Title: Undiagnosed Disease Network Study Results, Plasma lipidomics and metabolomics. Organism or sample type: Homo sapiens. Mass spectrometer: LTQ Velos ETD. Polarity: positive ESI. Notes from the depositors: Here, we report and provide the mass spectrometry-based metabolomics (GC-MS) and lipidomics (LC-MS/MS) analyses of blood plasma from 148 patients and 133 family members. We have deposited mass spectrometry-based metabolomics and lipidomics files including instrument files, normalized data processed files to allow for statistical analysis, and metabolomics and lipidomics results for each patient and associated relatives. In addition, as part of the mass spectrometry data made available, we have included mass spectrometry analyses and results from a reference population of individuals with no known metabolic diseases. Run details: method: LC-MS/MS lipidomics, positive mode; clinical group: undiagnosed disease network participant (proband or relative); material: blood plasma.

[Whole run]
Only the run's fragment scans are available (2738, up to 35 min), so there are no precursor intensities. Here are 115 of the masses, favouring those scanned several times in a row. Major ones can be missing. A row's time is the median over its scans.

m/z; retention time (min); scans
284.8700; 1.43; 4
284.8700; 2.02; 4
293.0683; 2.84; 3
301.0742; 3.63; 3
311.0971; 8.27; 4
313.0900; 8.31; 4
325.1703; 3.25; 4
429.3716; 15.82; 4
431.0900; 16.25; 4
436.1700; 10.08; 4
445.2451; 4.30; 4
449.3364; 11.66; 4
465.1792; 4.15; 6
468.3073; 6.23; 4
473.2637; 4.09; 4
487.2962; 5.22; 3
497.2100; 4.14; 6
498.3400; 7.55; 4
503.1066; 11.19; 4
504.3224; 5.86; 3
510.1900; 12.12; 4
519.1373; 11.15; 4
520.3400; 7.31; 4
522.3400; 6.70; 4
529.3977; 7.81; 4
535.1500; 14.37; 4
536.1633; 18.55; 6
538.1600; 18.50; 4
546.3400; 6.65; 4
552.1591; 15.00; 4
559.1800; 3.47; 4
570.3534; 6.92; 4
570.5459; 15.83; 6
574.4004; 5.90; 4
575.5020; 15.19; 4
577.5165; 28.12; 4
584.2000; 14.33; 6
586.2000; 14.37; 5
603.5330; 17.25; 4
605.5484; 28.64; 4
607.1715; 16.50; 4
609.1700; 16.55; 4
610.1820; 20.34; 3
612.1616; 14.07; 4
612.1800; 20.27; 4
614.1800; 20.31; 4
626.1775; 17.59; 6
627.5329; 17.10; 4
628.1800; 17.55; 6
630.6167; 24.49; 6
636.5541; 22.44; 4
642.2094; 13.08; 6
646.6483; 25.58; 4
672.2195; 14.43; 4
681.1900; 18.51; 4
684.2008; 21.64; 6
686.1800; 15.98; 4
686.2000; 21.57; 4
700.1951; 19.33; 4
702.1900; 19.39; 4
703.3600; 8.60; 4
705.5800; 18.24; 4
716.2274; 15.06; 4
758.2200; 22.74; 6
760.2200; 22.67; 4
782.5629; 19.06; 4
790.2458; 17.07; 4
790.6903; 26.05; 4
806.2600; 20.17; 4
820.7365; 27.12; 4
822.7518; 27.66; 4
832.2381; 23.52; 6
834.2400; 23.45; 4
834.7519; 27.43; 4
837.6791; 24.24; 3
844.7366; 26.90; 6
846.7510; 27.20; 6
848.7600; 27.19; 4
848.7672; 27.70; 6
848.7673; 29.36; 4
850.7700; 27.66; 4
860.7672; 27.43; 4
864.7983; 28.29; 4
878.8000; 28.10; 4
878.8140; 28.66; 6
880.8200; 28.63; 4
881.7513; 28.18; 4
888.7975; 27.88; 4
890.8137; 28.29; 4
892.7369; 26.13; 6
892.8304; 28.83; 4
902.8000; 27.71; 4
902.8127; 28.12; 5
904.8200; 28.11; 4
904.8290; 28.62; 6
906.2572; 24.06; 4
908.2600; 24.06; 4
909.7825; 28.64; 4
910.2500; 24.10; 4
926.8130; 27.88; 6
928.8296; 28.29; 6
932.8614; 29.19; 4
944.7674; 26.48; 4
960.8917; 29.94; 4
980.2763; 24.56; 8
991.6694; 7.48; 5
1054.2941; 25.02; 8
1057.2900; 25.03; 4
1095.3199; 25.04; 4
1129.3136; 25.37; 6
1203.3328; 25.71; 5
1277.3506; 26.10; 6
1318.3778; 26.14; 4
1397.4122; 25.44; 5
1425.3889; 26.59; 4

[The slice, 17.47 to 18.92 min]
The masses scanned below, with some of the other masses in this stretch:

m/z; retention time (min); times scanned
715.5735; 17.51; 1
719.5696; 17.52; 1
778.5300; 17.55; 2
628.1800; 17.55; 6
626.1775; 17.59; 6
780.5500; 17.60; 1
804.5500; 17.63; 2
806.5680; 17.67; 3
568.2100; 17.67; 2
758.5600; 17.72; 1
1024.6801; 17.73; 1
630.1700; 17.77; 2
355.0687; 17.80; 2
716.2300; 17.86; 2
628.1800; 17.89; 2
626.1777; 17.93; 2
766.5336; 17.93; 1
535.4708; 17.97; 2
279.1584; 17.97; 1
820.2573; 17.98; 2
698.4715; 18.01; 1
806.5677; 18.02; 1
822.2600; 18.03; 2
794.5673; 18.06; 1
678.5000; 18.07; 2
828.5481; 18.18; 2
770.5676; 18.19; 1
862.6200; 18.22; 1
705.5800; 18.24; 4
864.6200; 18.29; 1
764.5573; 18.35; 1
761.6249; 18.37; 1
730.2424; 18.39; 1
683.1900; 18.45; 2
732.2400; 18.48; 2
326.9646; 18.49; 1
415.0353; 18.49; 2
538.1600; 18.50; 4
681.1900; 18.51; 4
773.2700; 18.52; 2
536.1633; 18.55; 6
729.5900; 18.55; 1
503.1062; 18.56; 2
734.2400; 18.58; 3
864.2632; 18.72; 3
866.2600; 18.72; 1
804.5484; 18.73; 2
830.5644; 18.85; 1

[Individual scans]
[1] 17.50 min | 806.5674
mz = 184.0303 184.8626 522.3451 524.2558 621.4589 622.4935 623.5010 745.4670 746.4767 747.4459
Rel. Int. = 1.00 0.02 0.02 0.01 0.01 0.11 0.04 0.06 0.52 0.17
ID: Ion C46H81NO8P+, likely [M+H]+ of C46H80NO8P; structure open. Likely class: Glycerophospholipids. A better scan would help confirm this.
Peaks:
  622.4935 C37H69NO4P+ (C9H12O4 lost)

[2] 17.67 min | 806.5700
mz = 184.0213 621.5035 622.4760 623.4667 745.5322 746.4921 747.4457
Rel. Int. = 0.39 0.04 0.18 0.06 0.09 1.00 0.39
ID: Tentative composition C46H81NO8P+.

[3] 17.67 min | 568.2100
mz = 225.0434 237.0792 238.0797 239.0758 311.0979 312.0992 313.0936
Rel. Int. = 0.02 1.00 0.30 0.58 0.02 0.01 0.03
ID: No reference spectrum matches. Ranked ion formulas (unconfirmed): C29H34N3O7S+ 0.10.

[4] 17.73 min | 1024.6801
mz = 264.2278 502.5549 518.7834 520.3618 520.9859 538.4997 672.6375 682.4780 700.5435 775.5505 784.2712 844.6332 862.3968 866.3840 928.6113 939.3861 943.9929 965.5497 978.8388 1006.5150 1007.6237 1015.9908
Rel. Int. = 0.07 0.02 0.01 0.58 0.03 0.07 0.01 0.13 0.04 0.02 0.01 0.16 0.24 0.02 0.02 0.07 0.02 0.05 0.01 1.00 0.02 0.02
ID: Tentative composition C52H98NO18+. A better scan would help confirm this. Much of the strong signal is not assigned to this ion.

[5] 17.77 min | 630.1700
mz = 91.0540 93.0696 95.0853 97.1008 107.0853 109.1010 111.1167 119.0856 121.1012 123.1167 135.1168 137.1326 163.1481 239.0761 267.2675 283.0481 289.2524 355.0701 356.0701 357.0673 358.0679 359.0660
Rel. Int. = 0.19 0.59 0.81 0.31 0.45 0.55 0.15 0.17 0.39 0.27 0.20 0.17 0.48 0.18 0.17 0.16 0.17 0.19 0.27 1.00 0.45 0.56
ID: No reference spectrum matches. Ranked ion formulas (unconfirmed): C23H38NO15P2+ 0.22. Low-mass fragments fit 163.1481 C12H19+, 137.1326 C10H17+, 135.1168 C10H15+, 123.1167 C9H15+, 121.1012 C9H13+, 119.0856 C9H11+, 111.1167 C8H15+, 109.1010 C8H13+, 107.0853 C8H11+, 97.1008 C7H13+, 95.0853 C7H11+, 93.0696 C7H9+, 91.0540 C7H7+. Commonly read as 91.0540 (benzyl or tropylium), though other structures fit.

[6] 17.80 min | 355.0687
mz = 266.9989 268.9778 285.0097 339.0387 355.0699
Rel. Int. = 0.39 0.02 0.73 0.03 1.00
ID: Reads as siloxane background ion.

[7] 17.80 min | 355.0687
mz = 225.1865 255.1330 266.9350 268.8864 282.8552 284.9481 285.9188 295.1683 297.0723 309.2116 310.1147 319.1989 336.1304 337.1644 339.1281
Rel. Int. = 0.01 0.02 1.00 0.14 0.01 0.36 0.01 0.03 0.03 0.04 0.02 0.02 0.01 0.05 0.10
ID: Reads as siloxane background ion. A better scan would help confirm this.

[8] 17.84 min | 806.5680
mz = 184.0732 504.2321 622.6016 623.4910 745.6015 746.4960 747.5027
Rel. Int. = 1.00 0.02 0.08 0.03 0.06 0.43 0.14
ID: PC 38:6, C46H80NO8P, [M+H]+; phosphatidylcholine by its class-specific fragments.
Peaks:
  184.0732 C5H15NO4P+

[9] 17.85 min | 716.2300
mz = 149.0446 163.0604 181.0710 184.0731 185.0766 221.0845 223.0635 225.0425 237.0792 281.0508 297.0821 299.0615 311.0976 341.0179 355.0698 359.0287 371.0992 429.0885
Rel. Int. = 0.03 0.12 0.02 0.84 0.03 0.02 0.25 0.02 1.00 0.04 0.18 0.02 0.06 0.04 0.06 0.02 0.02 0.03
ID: Reads as siloxane background ion.

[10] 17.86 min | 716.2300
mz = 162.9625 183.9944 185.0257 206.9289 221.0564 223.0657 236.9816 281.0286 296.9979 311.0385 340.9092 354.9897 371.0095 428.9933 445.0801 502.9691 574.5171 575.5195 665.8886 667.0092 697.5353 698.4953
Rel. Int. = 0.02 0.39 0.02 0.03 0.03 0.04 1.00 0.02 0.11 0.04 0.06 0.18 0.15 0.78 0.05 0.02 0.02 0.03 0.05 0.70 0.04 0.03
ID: Reads as siloxane background ion. A better scan would help confirm this.

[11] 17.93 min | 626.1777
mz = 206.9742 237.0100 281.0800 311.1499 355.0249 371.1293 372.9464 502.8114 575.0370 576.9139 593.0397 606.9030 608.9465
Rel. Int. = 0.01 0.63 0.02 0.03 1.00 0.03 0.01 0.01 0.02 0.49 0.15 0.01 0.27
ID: Reads as siloxane background ion. A better scan would help confirm this.

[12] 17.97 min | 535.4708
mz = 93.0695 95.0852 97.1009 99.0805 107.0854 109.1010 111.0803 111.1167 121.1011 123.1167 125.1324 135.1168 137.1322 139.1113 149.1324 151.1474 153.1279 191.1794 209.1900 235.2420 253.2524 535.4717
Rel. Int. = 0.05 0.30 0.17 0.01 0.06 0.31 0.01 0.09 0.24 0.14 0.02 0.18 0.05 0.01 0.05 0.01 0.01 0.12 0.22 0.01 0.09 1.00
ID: Composition C34H63O4+; not identified further. Likely class: Glycerolipids.
Peaks:
  93.0695 C7H9+
  95.0852 C7H11+
  97.1009 C7H13+
  99.0805 C6H11O+
  107.0854 C8H11+
  109.1010 C8H13+
  111.0803 C7H11O+
  111.1167 C8H15+
  121.1011 C9H13+
  123.1167 C9H15+
  125.1324 C9H17+
  135.1168 C10H15+
  137.1322 C10H17+
  139.1113 C9H15O+
  149.1324 C11H17+
  151.1474 C11H19+
  153.1279 C10H17O+
  191.1794 C14H23+
  209.1900 C14H25O+
  235.2420 C17H31+
  253.2524 C17H33O+
  535.4717 C34H63O4+ precursor

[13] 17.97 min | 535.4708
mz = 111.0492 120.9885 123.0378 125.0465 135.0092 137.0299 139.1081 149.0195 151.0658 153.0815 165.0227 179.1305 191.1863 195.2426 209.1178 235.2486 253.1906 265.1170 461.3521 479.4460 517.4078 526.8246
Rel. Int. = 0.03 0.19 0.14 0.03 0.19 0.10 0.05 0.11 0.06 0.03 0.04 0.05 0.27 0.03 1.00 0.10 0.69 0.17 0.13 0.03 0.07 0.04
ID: Tentative composition C34H63O4+.

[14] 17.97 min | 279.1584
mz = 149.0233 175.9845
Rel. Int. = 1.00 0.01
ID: Ion C16H23O4+, likely [M+H]+ of C16H22O4; structure open. Likely class: Benzene and substituted derivatives. A better scan would help confirm this.
Candidates for C16H22O4 [M+H]+, with the chance of each:
  Dibutyl phthalate, CCCCOC(=O)c1ccccc1C(=O)OCCCC, p=0.31
  Diisobutyl phthalate, CC(C)COC(=O)c1ccccc1C(=O)OCC(C)C, p=0.07
  Octyl hydrogen phthalate, CCCCCCCCOC(=O)c1ccccc1C(=O)O, p=0.05
  something else, p=0.57
Peaks:
  149.0233 C8H5O3+ (C8H18O lost)

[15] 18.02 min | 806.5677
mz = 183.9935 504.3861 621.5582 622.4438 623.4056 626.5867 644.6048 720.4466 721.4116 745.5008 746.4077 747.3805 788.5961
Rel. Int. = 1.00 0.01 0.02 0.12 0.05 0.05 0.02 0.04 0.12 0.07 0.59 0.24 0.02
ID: Ion C46H81NO8P+, likely [M+H]+ of C46H80NO8P; structure open. Likely class: Glycerophospholipids. A better scan would help confirm this.
Peaks:
  622.4438 C32H65NO8P+ (C14H16 lost)
  623.4056 C35H60O7P+ (C11H21NO lost)
  626.5867 C42H76NO2+ (C4H5O6P lost)

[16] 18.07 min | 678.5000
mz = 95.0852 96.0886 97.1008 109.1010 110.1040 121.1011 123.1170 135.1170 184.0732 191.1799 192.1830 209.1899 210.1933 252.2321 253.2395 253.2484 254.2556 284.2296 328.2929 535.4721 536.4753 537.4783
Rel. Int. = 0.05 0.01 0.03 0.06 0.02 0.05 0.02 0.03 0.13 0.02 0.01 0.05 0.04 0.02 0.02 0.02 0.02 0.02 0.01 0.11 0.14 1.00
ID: Tentative composition C44H69ClNO2+. A better scan would help confirm this.

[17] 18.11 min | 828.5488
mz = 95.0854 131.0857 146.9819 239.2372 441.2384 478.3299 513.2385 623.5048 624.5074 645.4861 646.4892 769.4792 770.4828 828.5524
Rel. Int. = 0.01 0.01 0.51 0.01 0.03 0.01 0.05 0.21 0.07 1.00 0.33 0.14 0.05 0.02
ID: Ion C46H80NNaO8P+, likely [M+Na]+ of C46H80NO8P; structure open. Likely class: Glycerophospholipids.
Peaks:
  146.9819 C2H5NaO4P+
  513.2385 C27H39NaO6P+
  769.4792 C43H71NaO8P+ (C3H9N lost)
  828.5524 C46H80NNaO8P+ precursor

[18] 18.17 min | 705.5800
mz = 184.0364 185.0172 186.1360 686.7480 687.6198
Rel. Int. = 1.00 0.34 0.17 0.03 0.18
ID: Tentative composition C40H82O7P+. A better scan would help confirm this.

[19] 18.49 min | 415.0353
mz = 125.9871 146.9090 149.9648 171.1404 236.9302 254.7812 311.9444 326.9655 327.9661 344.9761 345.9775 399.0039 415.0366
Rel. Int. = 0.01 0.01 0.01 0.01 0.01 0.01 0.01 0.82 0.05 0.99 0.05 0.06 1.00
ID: Reads as inorganic or metal-containing ion.

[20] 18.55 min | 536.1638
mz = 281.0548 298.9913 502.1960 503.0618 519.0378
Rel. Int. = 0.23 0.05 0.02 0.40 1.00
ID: Reads as siloxane background ion. A better scan would help confirm this.

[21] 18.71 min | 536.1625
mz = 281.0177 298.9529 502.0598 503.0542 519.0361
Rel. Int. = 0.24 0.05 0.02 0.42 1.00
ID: Reads as siloxane background ion. A better scan would help confirm this.

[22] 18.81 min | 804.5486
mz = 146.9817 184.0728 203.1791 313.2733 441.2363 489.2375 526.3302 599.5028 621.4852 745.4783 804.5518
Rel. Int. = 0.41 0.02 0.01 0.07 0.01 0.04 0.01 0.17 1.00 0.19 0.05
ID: Ion C44H80NNaO8P+, likely [M+Na]+ of C44H80NO8P; structure open.
Peaks:
  146.9817 C2H5NaO4P+
  313.2733 C19H37O3+
  489.2375 C25H39NaO6P+
  745.4783 C41H71NaO8P+ (C3H9N lost)
  804.5518 C44H80NNaO8P+ precursor

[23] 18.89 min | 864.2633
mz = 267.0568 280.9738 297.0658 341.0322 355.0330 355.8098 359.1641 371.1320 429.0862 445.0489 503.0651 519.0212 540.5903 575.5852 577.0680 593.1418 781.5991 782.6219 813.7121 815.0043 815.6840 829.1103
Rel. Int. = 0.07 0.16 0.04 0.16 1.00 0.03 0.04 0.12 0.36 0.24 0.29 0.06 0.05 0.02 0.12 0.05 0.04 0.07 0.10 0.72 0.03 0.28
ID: Reads as siloxane background ion. A better scan would help confirm this.

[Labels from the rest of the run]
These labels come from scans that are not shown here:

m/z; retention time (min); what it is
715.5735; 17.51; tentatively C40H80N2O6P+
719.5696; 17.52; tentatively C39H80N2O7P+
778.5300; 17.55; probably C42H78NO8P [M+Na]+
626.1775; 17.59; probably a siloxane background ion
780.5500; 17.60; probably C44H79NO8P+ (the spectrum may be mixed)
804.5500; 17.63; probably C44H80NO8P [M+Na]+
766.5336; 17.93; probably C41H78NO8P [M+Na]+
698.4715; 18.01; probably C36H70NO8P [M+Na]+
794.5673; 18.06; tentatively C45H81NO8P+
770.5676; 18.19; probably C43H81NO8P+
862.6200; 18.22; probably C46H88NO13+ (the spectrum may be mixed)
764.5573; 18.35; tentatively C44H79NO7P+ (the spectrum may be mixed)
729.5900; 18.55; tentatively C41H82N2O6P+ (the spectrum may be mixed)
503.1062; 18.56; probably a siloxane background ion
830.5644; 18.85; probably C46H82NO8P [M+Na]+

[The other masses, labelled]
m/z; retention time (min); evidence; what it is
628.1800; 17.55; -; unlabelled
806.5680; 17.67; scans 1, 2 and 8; PC 38:6, C46H80NO8P [M+H]+
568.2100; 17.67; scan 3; unlabelled
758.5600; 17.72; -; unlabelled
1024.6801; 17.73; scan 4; tentatively C52H98NO18+ (the spectrum may be mixed)
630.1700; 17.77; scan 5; unlabelled
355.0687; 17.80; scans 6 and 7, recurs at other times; probably a siloxane background ion (perhaps background, or a peak's tail)
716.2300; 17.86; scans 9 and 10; probably a siloxane background ion
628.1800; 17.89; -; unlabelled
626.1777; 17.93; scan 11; probably a siloxane background ion
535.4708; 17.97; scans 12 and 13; C34H63O4+
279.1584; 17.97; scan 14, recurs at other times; probably C16H22O4 [M+H]+ (perhaps background, or a peak's tail)
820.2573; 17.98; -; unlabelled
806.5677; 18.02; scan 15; probably C46H80NO8P [M+H]+
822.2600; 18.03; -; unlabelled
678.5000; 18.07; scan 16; tentatively C44H69ClNO2+
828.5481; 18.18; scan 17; probably C46H80NO8P [M+Na]+
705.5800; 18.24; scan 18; tentatively C40H82O7P+
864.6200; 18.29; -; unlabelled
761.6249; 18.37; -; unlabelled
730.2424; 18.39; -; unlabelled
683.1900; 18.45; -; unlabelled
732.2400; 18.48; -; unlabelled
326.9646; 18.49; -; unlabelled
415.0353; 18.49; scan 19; probably an inorganic or metal-containing ion
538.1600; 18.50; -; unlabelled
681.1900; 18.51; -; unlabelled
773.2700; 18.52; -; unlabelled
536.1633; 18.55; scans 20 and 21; probably a siloxane background ion
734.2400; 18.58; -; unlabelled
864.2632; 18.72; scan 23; probably a siloxane background ion
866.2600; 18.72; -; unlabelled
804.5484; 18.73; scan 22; probably C44H80NO8P [M+Na]+